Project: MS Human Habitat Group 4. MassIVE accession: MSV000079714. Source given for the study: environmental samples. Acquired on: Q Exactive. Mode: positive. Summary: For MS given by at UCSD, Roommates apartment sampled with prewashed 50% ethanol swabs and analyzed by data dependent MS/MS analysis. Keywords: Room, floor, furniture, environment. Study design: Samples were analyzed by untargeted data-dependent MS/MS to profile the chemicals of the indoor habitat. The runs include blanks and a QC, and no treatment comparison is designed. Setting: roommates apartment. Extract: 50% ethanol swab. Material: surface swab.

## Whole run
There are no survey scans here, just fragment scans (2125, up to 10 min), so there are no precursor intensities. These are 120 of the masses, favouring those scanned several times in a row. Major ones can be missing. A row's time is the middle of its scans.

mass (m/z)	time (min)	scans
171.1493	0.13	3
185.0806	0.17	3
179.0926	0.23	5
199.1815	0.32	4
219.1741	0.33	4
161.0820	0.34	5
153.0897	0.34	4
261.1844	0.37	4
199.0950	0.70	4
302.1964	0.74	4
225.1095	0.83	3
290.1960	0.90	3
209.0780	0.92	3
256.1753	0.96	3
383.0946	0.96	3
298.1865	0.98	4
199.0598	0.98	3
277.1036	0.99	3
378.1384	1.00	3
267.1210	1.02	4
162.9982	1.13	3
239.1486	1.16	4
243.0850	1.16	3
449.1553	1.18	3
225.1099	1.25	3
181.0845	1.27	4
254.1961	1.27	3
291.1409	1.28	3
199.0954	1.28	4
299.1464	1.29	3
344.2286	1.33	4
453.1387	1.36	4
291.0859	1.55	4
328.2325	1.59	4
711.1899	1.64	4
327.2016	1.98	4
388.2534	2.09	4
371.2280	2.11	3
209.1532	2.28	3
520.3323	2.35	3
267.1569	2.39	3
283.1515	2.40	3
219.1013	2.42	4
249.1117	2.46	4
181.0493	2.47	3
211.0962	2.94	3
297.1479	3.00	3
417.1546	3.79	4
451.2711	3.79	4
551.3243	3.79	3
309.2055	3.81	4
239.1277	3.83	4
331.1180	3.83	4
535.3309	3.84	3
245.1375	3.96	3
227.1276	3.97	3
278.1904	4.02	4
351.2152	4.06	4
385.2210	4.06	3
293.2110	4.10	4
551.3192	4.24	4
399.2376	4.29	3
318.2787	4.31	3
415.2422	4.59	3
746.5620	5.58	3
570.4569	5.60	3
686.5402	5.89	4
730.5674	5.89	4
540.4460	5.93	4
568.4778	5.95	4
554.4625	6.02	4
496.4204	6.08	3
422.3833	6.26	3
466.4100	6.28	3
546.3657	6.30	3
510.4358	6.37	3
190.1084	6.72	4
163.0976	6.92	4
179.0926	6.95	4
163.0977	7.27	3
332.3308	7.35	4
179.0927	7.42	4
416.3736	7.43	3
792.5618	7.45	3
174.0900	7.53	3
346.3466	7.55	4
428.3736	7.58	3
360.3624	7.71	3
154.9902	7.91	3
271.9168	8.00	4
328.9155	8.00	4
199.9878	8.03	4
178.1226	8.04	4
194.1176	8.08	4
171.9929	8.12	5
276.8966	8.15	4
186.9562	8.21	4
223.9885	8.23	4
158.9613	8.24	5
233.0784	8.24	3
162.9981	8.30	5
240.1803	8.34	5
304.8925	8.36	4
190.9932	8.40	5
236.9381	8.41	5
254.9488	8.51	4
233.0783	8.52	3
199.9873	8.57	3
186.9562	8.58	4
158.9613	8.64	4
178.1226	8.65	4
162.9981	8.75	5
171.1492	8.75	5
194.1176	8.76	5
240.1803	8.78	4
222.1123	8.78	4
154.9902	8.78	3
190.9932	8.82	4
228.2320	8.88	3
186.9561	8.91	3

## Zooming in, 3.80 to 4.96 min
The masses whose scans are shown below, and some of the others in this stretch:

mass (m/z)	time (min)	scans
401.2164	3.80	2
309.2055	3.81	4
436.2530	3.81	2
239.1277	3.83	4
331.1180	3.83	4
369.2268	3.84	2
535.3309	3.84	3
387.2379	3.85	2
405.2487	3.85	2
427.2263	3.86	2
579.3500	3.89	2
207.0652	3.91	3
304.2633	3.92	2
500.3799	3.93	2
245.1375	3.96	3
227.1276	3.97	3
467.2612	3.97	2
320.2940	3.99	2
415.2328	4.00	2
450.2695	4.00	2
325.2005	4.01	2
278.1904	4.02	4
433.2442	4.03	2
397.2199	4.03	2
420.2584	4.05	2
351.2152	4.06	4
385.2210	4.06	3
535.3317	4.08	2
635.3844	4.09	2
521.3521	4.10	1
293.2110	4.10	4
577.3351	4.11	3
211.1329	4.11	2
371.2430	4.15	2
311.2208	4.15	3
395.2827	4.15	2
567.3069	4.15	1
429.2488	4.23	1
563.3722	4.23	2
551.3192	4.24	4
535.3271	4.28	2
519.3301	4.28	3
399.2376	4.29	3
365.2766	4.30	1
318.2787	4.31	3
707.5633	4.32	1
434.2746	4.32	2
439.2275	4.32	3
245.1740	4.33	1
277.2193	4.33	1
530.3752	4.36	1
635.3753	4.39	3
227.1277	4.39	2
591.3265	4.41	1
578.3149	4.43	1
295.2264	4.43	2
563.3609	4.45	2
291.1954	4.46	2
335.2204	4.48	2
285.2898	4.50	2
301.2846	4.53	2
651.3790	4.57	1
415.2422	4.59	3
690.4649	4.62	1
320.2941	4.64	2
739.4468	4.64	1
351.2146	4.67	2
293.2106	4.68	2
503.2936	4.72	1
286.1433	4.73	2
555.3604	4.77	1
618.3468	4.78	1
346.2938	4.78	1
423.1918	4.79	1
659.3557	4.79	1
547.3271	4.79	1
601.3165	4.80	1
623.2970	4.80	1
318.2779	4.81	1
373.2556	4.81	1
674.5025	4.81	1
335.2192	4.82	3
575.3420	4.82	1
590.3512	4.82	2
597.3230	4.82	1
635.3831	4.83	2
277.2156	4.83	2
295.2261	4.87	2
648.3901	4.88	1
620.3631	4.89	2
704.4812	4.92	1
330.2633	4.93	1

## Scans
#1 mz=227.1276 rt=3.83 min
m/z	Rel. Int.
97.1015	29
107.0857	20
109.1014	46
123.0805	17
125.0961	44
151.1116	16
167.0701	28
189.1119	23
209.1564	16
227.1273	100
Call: Composition C12H19O4+; not identified further. May be an in-source fragment. Confidence 0.99.
Fragment ions: 227.1273 C12H19O4+ precursor; 189.1119 C9H17O4+; 167.0701 C9H11O3+; 151.1116 C10H15O+; 125.0961 C8H13O+; 123.0805 C8H11O+; 109.1014 C8H13+; 107.0857 C8H11+; 97.1015 C7H13+

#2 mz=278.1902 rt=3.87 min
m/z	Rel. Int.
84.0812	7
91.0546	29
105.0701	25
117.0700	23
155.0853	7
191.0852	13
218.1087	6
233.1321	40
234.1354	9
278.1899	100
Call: Putatively Amitriptyline (C20H23N, [M+H]+): c1ccc2c(c1)CCc1ccccc1C2=CCCN(C)C. Class: Dibenzocycloheptenes.
Fragment ions: 278.1899 C20H24N+ precursor; 233.1321 C18H17+; 218.1087 C17H14+•; 191.0852 C15H11+; 155.0853 C12H11+; 117.0700 C9H9+; 105.0701 C8H9+; 91.0546 C7H7+ benzyl/tropylium; 84.0812 C5H10N+

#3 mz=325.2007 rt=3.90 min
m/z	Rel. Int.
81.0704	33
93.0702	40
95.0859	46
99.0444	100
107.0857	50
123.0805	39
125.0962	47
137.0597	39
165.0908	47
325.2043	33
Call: Ion C18H29O5+, likely [M+H]+ of C18H28O5; structure open. Confidence 0.86.
Fragment ions: 325.2043 C18H29O5+ precursor; 165.0908 C10H13O2+; 137.0597 C8H9O2+; 125.0962 C8H13O+; 123.0805 C8H11O+; 107.0857 C8H11+; 99.0444 C5H7O2+; 95.0859 C7H11+; 93.0702 C7H9+; 81.0704 C6H9+
Possible structures for C18H28O5 [M+H]+ (probability): Hymeglusin, CC(=CC(=O)O)C=C(C)CC(C)CCCCC1OC(=O)C1CO: 0.09; CC12CC3OCCCC3OC1CC1OC3CCCOC3CC1O2: 0.05; not listed: 0.86

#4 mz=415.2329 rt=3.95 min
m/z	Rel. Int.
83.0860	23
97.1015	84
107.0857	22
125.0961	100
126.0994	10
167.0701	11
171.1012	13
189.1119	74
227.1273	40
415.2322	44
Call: Composition C21H35O8+; not identified further. Confidence 0.94.
Fragment ions: 415.2322 C21H35O8+ precursor; 227.1273 C12H19O4+; 189.1119 C9H17O4+; 171.1012 C9H15O3+; 167.0701 C9H11O3+; 125.0961 C8H13O+; 107.0857 C8H11+; 97.1015 C7H13+; 83.0860 C6H11+

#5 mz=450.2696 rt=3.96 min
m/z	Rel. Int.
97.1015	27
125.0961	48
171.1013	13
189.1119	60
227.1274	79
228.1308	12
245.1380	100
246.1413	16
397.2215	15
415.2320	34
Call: Best ion formula, uncertain: C21H40NO9+.
Fragment ions: 415.2320 C21H35O8+; 397.2215 C21H33O7+; 245.1380 C12H21O5+; 227.1274 C12H19O4+; 189.1119 C9H17O4+; 171.1013 C9H15O3+; 125.0961 C8H13O+; 97.1015 C7H13+

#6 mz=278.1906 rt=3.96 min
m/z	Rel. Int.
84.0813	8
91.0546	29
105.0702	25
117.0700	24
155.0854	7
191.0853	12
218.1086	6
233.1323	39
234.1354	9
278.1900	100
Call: Composition C20H24N+; not identified further. Confidence 1.00. Class: Dibenzocycloheptenes.
Fragment ions: 278.1900 C20H24N+ precursor; 233.1323 C18H17+; 218.1086 C17H14+•; 191.0853 C15H11+; 155.0854 C12H11+; 117.0700 C9H9+; 105.0702 C8H9+; 91.0546 C7H7+; 84.0813 C5H10N+

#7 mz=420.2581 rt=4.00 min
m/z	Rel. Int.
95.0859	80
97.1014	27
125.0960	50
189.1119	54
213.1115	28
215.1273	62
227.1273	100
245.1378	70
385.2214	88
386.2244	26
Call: Best ion formula, uncertain: C20H38NO8+.
Fragment ions: 385.2214 C20H33O7+; 245.1378 C12H21O5+; 227.1273 C12H19O4+; 215.1273 C11H19O4+; 213.1115 C11H17O4+; 189.1119 C9H17O4+; 125.0960 C8H13O+; 97.1014 C7H13+; 95.0859 C7H11+

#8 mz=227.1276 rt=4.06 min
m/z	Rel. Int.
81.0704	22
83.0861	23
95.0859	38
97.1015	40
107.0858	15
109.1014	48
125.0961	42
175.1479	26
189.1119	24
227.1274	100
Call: Composition C12H19O4+; not identified further. May be an in-source fragment. Confidence 0.99.
Fragment ions: 227.1274 C12H19O4+ precursor; 189.1119 C9H17O4+; 125.0961 C8H13O+; 109.1014 C8H13+; 107.0858 C8H11+; 97.1015 C7H13+; 95.0859 C7H11+; 83.0861 C6H11+; 81.0704 C6H9+

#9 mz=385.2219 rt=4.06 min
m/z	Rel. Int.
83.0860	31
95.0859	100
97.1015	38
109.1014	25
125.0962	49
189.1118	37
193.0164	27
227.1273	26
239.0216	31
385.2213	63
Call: Composition C20H33O7+; not identified further. This ion alone may not settle the call. Confidence 0.90.
Fragment ions: 385.2213 C20H33O7+ precursor; 227.1273 C12H19O4+; 189.1118 C9H17O4+; 125.0962 C8H13O+; 109.1014 C8H13+; 97.1015 C7H13+; 95.0859 C7H11+; 83.0860 C6H11+

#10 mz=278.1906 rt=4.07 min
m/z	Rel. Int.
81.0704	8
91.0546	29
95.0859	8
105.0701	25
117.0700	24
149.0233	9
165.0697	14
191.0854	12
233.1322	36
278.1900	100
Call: Composition C20H24N+; not identified further. Confidence 1.00. Class: Dibenzocycloheptenes.
Fragment ions: 278.1900 C20H24N+ precursor; 233.1322 C18H17+; 191.0854 C15H11+; 165.0697 C13H9+; 117.0700 C9H9+; 105.0701 C8H9+; 95.0859 C7H11+; 91.0546 C7H7+; 81.0704 C6H9+

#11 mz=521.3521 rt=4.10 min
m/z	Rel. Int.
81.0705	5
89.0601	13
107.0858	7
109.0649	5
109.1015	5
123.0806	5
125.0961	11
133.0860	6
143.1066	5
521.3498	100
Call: Low-mass fragments fit 125.0961 C8H13O+, 123.0806 C8H11O+, 109.1015 C8H13+, 109.0649 C7H9O+, 107.0858 C8H11+, 89.0601 C4H9O2+, 81.0705 C6H9+. Possible markers: 89.0601 (polyethylene glycol unit). No confident formula. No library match.

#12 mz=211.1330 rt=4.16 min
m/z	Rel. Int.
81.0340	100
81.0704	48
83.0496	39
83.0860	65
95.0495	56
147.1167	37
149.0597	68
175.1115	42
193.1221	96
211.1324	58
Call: Composition C12H19O3+; not identified further. May be an in-source fragment. Confidence 1.00.
Fragment ions: 211.1324 C12H19O3+ precursor; 193.1221 C12H17O2+; 175.1115 C12H15O+; 149.0597 C9H9O2+; 147.1167 C11H15+; 95.0495 C6H7O+; 83.0860 C6H11+; 83.0496 C5H7O+; 81.0704 C6H9+; 81.0340 C5H5O+

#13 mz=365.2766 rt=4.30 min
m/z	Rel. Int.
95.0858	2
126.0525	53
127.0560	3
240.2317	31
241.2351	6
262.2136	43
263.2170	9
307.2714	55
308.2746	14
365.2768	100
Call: [M+Na]+ of C19H38N2O3: Lauramidopropyl betaine, CCCCCCCCCCCC(=O)NCCC[N+](C)(C)CC(=O)[O-], or an isomer much like it. Confidence 0.92. Class: Carboxylic acids and derivatives.
Fragment ions: 365.2768 C19H38N2NaO3+ precursor; 307.2714 C17H36N2NaO+; 262.2136 C15H29NNaO+; 240.2317 C15H30NO+; 126.0525 C4H9NNaO2+

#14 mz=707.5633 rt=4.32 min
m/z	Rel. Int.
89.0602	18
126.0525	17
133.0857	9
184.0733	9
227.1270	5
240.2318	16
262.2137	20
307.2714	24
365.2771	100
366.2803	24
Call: Elutes with scan 13, and together they fit one molecule, C19H38N2O3, as [M+Na]+ there and [2M+Na]+ here. That would make the ion C38H76N4NaO6+.
Fragment ions: 240.2318 C15H30NO+; 126.0525 C4H9NNaO2+

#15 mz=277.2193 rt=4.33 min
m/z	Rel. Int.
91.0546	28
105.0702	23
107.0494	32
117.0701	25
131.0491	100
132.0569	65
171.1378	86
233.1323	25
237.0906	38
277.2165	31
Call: Formula candidates: C15H33O2S+ 0.13. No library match.

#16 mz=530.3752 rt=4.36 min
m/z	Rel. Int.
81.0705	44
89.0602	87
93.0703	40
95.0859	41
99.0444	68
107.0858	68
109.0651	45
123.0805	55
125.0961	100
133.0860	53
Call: Low-mass fragments fit 125.0961 C8H13O+, 109.0651 C7H9O+, 107.0858 C8H11+, 99.0444 C5H7O2+, 95.0859 C7H11+, 93.0703 C7H9+, 89.0602 C4H9O2+, 81.0705 C6H9+. Possible markers: 89.0602 (polyethylene glycol unit). No confident formula. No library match.

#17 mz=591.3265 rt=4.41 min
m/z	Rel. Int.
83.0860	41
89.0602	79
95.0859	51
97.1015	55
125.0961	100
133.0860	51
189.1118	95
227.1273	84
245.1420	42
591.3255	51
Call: Low-mass fragments fit 125.0961 C8H13O+, 97.1015 C7H13+, 95.0859 C7H11+, 89.0602 C4H9O2+, 83.0860 C6H11+. Possible markers: 89.0602 (polyethylene glycol unit). Formula candidates: C31H47N2O9+ 0.22. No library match.

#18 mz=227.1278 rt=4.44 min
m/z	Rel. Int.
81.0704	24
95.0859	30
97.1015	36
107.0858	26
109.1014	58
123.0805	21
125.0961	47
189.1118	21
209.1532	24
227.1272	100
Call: Composition C12H19O4+; not identified further. Confidence 0.99.
Fragment ions: 227.1272 C12H19O4+ precursor; 189.1118 C9H17O4+; 125.0961 C8H13O+; 123.0805 C8H11O+; 109.1014 C8H13+; 107.0858 C8H11+; 97.1015 C7H13+; 95.0859 C7H11+; 81.0704 C6H9+

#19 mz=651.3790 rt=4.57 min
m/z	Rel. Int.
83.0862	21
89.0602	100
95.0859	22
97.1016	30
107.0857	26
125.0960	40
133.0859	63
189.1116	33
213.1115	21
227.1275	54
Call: Low-mass fragments fit 107.0857 C8H11+, 97.1016 C7H13+, 95.0859 C7H11+, 89.0602 C4H9O2+, 83.0862 C6H11+. Possible markers: 89.0602 (polyethylene glycol unit). Formula candidates: C28H59O16+ 0.29. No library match.

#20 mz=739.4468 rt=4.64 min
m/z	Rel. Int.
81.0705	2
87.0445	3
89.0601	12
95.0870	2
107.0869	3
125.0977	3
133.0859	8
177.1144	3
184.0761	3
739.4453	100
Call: Best ion formula, uncertain: C34H68NaO15+. This ion alone may not settle the call.

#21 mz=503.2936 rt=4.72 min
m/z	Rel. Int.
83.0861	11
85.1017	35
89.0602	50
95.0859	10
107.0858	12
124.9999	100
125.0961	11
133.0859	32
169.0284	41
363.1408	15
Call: Low-mass fragments fit 125.0961 C8H13O+, 107.0858 C8H11+, 95.0859 C7H11+, 89.0602 C4H9O2+, 85.1017 C6H13+, 83.0861 C6H11+. Possible markers: 89.0602 (polyethylene glycol unit). No confident formula. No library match.

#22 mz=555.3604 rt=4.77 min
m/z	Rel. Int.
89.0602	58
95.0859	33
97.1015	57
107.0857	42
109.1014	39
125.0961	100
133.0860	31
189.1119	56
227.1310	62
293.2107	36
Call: Low-mass fragments fit 125.0961 C8H13O+, 109.1014 C8H13+, 107.0857 C8H11+, 97.1015 C7H13+, 95.0859 C7H11+, 89.0602 C4H9O2+. Possible markers: 89.0602 (polyethylene glycol unit). No confident formula. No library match.

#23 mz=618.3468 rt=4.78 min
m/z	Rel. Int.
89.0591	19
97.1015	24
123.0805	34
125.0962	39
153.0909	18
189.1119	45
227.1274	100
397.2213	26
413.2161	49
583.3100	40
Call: Best ion formula, uncertain: C30H52NO12+. This ion alone may not settle the call. Confidence 0.68.
Fragment ions: 583.3100 C30H47O11+; 413.2161 C21H33O8+; 397.2213 C21H33O7+; 227.1274 C12H19O4+; 189.1119 C9H17O4+; 153.0909 C9H13O2+; 125.0962 C8H13O+; 123.0805 C8H11O+; 97.1015 C7H13+; 89.0591 C4H9O2+

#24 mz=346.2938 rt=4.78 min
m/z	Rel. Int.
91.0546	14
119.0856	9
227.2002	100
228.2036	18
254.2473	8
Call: Formula candidates: C19H40NO4+ 0.57. Top candidate: [M+NH4]+ of C19H36O4. If C19H40NO4+: peaks explained: 254.2473 C16H32NO+, 227.2002 C14H27O2+, 119.0856 C9H11+, 91.0546 C7H7+. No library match.

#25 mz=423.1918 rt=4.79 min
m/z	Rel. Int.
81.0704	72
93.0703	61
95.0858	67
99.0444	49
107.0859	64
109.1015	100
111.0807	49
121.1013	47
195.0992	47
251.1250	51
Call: Low-mass fragments fit 121.1013 C9H13+, 111.0807 C7H11O+, 109.1015 C8H13+, 107.0859 C8H11+, 99.0444 C5H7O2+, 95.0858 C7H11+, 93.0703 C7H9+, 81.0704 C6H9+. No confident formula. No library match. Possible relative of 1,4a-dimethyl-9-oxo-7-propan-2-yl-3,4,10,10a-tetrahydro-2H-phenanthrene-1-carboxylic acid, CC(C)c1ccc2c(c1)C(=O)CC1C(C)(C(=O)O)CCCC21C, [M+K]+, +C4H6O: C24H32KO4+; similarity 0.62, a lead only.

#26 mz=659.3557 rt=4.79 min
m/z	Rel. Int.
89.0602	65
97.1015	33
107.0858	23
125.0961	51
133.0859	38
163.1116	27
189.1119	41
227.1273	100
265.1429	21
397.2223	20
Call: Low-mass fragments fit 125.0961 C8H13O+, 107.0858 C8H11+, 97.1015 C7H13+, 89.0602 C4H9O2+. Possible markers: 89.0602 (polyethylene glycol unit). Formula candidates: C40H51O8+ 0.33. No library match.

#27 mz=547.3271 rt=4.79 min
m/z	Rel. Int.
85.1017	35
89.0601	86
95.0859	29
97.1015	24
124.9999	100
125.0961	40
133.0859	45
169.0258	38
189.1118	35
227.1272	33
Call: Low-mass fragments fit 97.1015 C7H13+, 95.0859 C7H11+, 89.0601 C4H9O2+, 85.1017 C6H13+. Possible markers: 89.0601 (polyethylene glycol unit). No confident formula. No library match.

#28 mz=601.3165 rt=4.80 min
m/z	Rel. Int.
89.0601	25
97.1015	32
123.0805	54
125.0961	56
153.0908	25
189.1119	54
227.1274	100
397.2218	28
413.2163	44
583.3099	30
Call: Low-mass fragments fit 123.0805 C8H11O+, 97.1015 C7H13+, 89.0601 C4H9O2+. Possible markers: 89.0601 (polyethylene glycol unit). No confident formula. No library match.

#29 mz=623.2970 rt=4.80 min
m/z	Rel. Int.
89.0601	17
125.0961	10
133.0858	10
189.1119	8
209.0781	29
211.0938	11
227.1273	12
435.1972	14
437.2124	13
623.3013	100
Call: Low-mass fragments fit 125.0961 C8H13O+, 89.0601 C4H9O2+. Possible markers: 89.0601 (polyethylene glycol unit). No confident formula. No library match.

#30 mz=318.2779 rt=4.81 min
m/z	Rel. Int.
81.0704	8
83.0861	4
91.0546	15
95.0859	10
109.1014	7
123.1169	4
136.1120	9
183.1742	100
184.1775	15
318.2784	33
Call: Ion C21H36NO+, likely [M]+ of C21H36NO; structure open. Confidence 0.78.
Fragment ions: 318.2784 C21H36NO+ precursor; 183.1742 C12H23O+; 136.1120 C9H14N+; 109.1014 C8H13+; 95.0859 C7H11+; 91.0546 C7H7+; 81.0704 C6H9+
Possible structures for C21H36NO [M]+ (probability): CCCCCCCCC(=O)CCC[N+](C)(C)Cc1ccccc1 (in silico): 0.13; not listed: 0.87

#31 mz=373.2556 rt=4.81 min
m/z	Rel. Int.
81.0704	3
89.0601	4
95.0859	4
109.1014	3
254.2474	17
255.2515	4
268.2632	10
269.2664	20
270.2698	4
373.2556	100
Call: Composition C18H38NaO6+; not identified further. This ion alone may not settle the call.

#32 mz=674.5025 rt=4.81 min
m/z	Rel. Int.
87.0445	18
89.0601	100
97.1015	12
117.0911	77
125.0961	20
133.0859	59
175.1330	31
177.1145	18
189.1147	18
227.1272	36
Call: [M+NH4]+ of C33H68O12; probably PPG (11), CC(O)COC(C)COC(C)COC(C)COC(C)COC(C)COC(C)COC(C)COC(C)COC(C)COC(C)CO or a near isomer. Confidence 0.74. Class: Organooxygen compounds.
Fragment ions: 227.1272 C12H19O4+; 189.1147 C12H15NO+•; 177.1145 C11H15NO+•; 175.1330 C9H19O3+; 125.0961 C8H13O+; 117.0911 C6H13O2+; 97.1015 C7H13+; 89.0601 C4H9O2+; 87.0445 C4H7O2+
Possible structures for C33H68O12 [M+NH4]+ (probability): PPG (11), CC(O)COC(C)COC(C)COC(C)COC(C)COC(C)COC(C)COC(C)COC(C)COC(C)COC(C)CO: 0.49; not listed: 0.51

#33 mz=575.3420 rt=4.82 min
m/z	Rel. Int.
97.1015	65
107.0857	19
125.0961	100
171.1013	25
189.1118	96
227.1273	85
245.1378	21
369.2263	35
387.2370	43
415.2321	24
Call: Best ion formula, uncertain: C29H51O11+.
Fragment ions: 415.2321 C21H35O8+; 387.2370 C20H35O7+; 369.2263 C20H33O6+; 245.1378 C12H21O5+; 227.1273 C12H19O4+; 189.1118 C9H17O4+; 171.1013 C9H15O3+; 125.0961 C8H13O+; 107.0857 C8H11+; 97.1015 C7H13+

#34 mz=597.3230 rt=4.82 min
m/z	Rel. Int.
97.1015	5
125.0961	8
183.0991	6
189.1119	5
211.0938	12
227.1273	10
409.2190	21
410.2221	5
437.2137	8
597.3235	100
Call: Best ion formula, uncertain: C29H50NaO11+.
Fragment ions: 597.3235 C29H50NaO11+ precursor; 437.2137 C21H34NaO8+; 409.2190 C20H34NaO7+; 227.1273 C12H19O4+; 211.0938 C9H16NaO4+; 189.1119 C9H17O4+; 183.0991 C8H16NaO3+; 125.0961 C8H13O+; 97.1015 C7H13+

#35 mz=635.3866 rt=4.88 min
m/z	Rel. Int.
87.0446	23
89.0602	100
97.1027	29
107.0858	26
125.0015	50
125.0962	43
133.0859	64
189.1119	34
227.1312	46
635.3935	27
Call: Low-mass fragments fit 125.0962 C8H13O+, 107.0858 C8H11+, 89.0602 C4H9O2+, 87.0446 C4H7O2+. Possible markers: 89.0602 (polyethylene glycol unit). No confident formula. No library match.

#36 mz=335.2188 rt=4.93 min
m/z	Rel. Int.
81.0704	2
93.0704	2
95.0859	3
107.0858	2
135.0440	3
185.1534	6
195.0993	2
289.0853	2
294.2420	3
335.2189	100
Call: Ion C18H32NaO4+, likely [M+Na]+ of C18H32O4; structure open. A better scan would help confirm this. Confidence 0.74.
Fragment ions: 335.2189 C18H32NaO4+ precursor; 195.0993 C9H16NaO3+; 185.1534 C11H21O2+; 135.0440 C8H7O2+; 107.0858 C8H11+; 95.0859 C7H11+; 93.0704 C7H9+; 81.0704 C6H9+

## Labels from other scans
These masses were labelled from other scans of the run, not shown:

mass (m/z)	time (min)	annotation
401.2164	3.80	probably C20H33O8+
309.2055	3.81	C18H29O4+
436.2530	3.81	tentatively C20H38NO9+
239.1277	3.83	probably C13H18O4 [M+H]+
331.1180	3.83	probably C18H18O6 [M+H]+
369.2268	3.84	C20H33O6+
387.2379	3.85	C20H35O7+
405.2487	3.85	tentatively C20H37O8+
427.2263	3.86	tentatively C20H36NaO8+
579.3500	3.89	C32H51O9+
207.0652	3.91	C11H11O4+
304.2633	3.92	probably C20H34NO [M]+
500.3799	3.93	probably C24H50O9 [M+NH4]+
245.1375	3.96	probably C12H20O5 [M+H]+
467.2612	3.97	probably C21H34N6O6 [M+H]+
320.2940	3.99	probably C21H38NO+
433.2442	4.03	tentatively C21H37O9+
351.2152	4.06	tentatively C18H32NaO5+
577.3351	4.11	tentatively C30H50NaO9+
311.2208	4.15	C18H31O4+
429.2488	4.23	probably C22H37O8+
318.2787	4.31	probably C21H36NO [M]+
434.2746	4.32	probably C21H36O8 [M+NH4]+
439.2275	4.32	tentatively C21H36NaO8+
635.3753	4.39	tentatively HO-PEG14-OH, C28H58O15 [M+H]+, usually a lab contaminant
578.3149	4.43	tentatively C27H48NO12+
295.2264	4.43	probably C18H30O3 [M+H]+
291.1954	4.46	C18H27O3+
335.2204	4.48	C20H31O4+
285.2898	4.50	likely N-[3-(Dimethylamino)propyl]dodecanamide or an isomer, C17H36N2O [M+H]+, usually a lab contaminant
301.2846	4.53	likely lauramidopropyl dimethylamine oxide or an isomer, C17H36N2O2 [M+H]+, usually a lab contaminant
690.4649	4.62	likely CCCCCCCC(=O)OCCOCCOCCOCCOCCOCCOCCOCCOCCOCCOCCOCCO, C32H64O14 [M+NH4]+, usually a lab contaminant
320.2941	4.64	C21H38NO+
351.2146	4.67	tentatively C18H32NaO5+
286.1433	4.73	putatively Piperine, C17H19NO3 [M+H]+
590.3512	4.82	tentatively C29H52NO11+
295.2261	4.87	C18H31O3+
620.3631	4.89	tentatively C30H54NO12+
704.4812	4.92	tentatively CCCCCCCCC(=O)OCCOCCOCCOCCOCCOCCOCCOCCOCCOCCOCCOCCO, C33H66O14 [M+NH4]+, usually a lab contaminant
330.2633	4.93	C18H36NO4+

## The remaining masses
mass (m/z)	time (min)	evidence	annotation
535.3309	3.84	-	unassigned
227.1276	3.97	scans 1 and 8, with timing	probably [M+H-H2O]+ of the molecule that gives 245.1375 (C12H20O5)
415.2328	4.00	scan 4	C21H35O8+
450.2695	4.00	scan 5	tentatively C21H40NO9+
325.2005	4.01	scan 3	probably C18H28O5 [M+H]+
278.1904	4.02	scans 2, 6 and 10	putatively Amitriptyline, C20H23N [M+H]+
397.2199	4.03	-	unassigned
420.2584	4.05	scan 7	tentatively C20H38NO8+
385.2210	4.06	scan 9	probably C20H33O7+
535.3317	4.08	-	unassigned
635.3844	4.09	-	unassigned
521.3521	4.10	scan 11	unassigned
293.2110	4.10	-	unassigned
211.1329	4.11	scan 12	C12H19O3+
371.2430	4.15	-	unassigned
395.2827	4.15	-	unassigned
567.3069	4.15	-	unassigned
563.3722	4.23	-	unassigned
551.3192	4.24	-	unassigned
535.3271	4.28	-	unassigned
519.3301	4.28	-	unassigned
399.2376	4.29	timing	probably [M+H-H2O]+ of the molecule that gives 434.2746 (C21H36O8)
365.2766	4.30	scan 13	Lauramidopropyl betaine or an isomer, C19H38N2O3 [M+Na]+, usually a lab contaminant
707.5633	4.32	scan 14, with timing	probably [2M+Na]+ of the molecule that gives 365.2766 (Lauramidopropyl betaine or an isomer), usually a lab contaminant
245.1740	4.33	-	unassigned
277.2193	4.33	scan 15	unassigned
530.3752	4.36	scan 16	unassigned
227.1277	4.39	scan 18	C12H19O4+
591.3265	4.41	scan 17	unassigned
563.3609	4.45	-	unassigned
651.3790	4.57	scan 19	unassigned
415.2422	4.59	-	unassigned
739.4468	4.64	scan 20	tentatively C34H68NaO15+
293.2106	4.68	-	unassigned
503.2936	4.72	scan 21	unassigned
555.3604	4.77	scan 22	unassigned
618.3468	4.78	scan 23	tentatively C30H52NO12+
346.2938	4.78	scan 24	unassigned
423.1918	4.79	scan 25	unassigned
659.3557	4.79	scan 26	unassigned
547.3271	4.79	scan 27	unassigned
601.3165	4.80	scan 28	unassigned
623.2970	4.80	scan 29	unassigned
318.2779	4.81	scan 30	probably C21H36NO [M]+
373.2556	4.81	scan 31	probably C18H38NaO6+
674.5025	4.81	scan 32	likely PPG (11) or an isomer, C33H68O12 [M+NH4]+, usually a lab contaminant
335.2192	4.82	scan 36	probably C18H32O4 [M+Na]+
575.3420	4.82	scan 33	tentatively C29H51O11+
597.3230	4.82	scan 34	tentatively C29H50NaO11+
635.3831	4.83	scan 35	unassigned
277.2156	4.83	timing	probably [M+H-2H2O]+ of the molecule that gives 335.2192 (C18H32O4)
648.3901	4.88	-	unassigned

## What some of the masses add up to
- At 3.96 min, 2 masses probably come from one molecule, C12H20O5: 245.1375 [M+H]+ and 227.1276 [M+H-H2O]+.
- At 4.30 min, 2 masses probably come from one molecule, Lauramidopropyl betaine or an isomer (C19H38N2O3), usually a lab contaminant: 365.2766 [M+Na]+ and 707.5633 [2M+Na]+.
- At 4.32 min, 2 masses probably come from one molecule, C21H36O8: 434.2746 [M+NH4]+ and 399.2376 [M+H-H2O]+.
- At 4.82 min, 2 masses probably come from one molecule, C18H32O4: 335.2192 [M+Na]+ and 277.2156 [M+H-2H2O]+.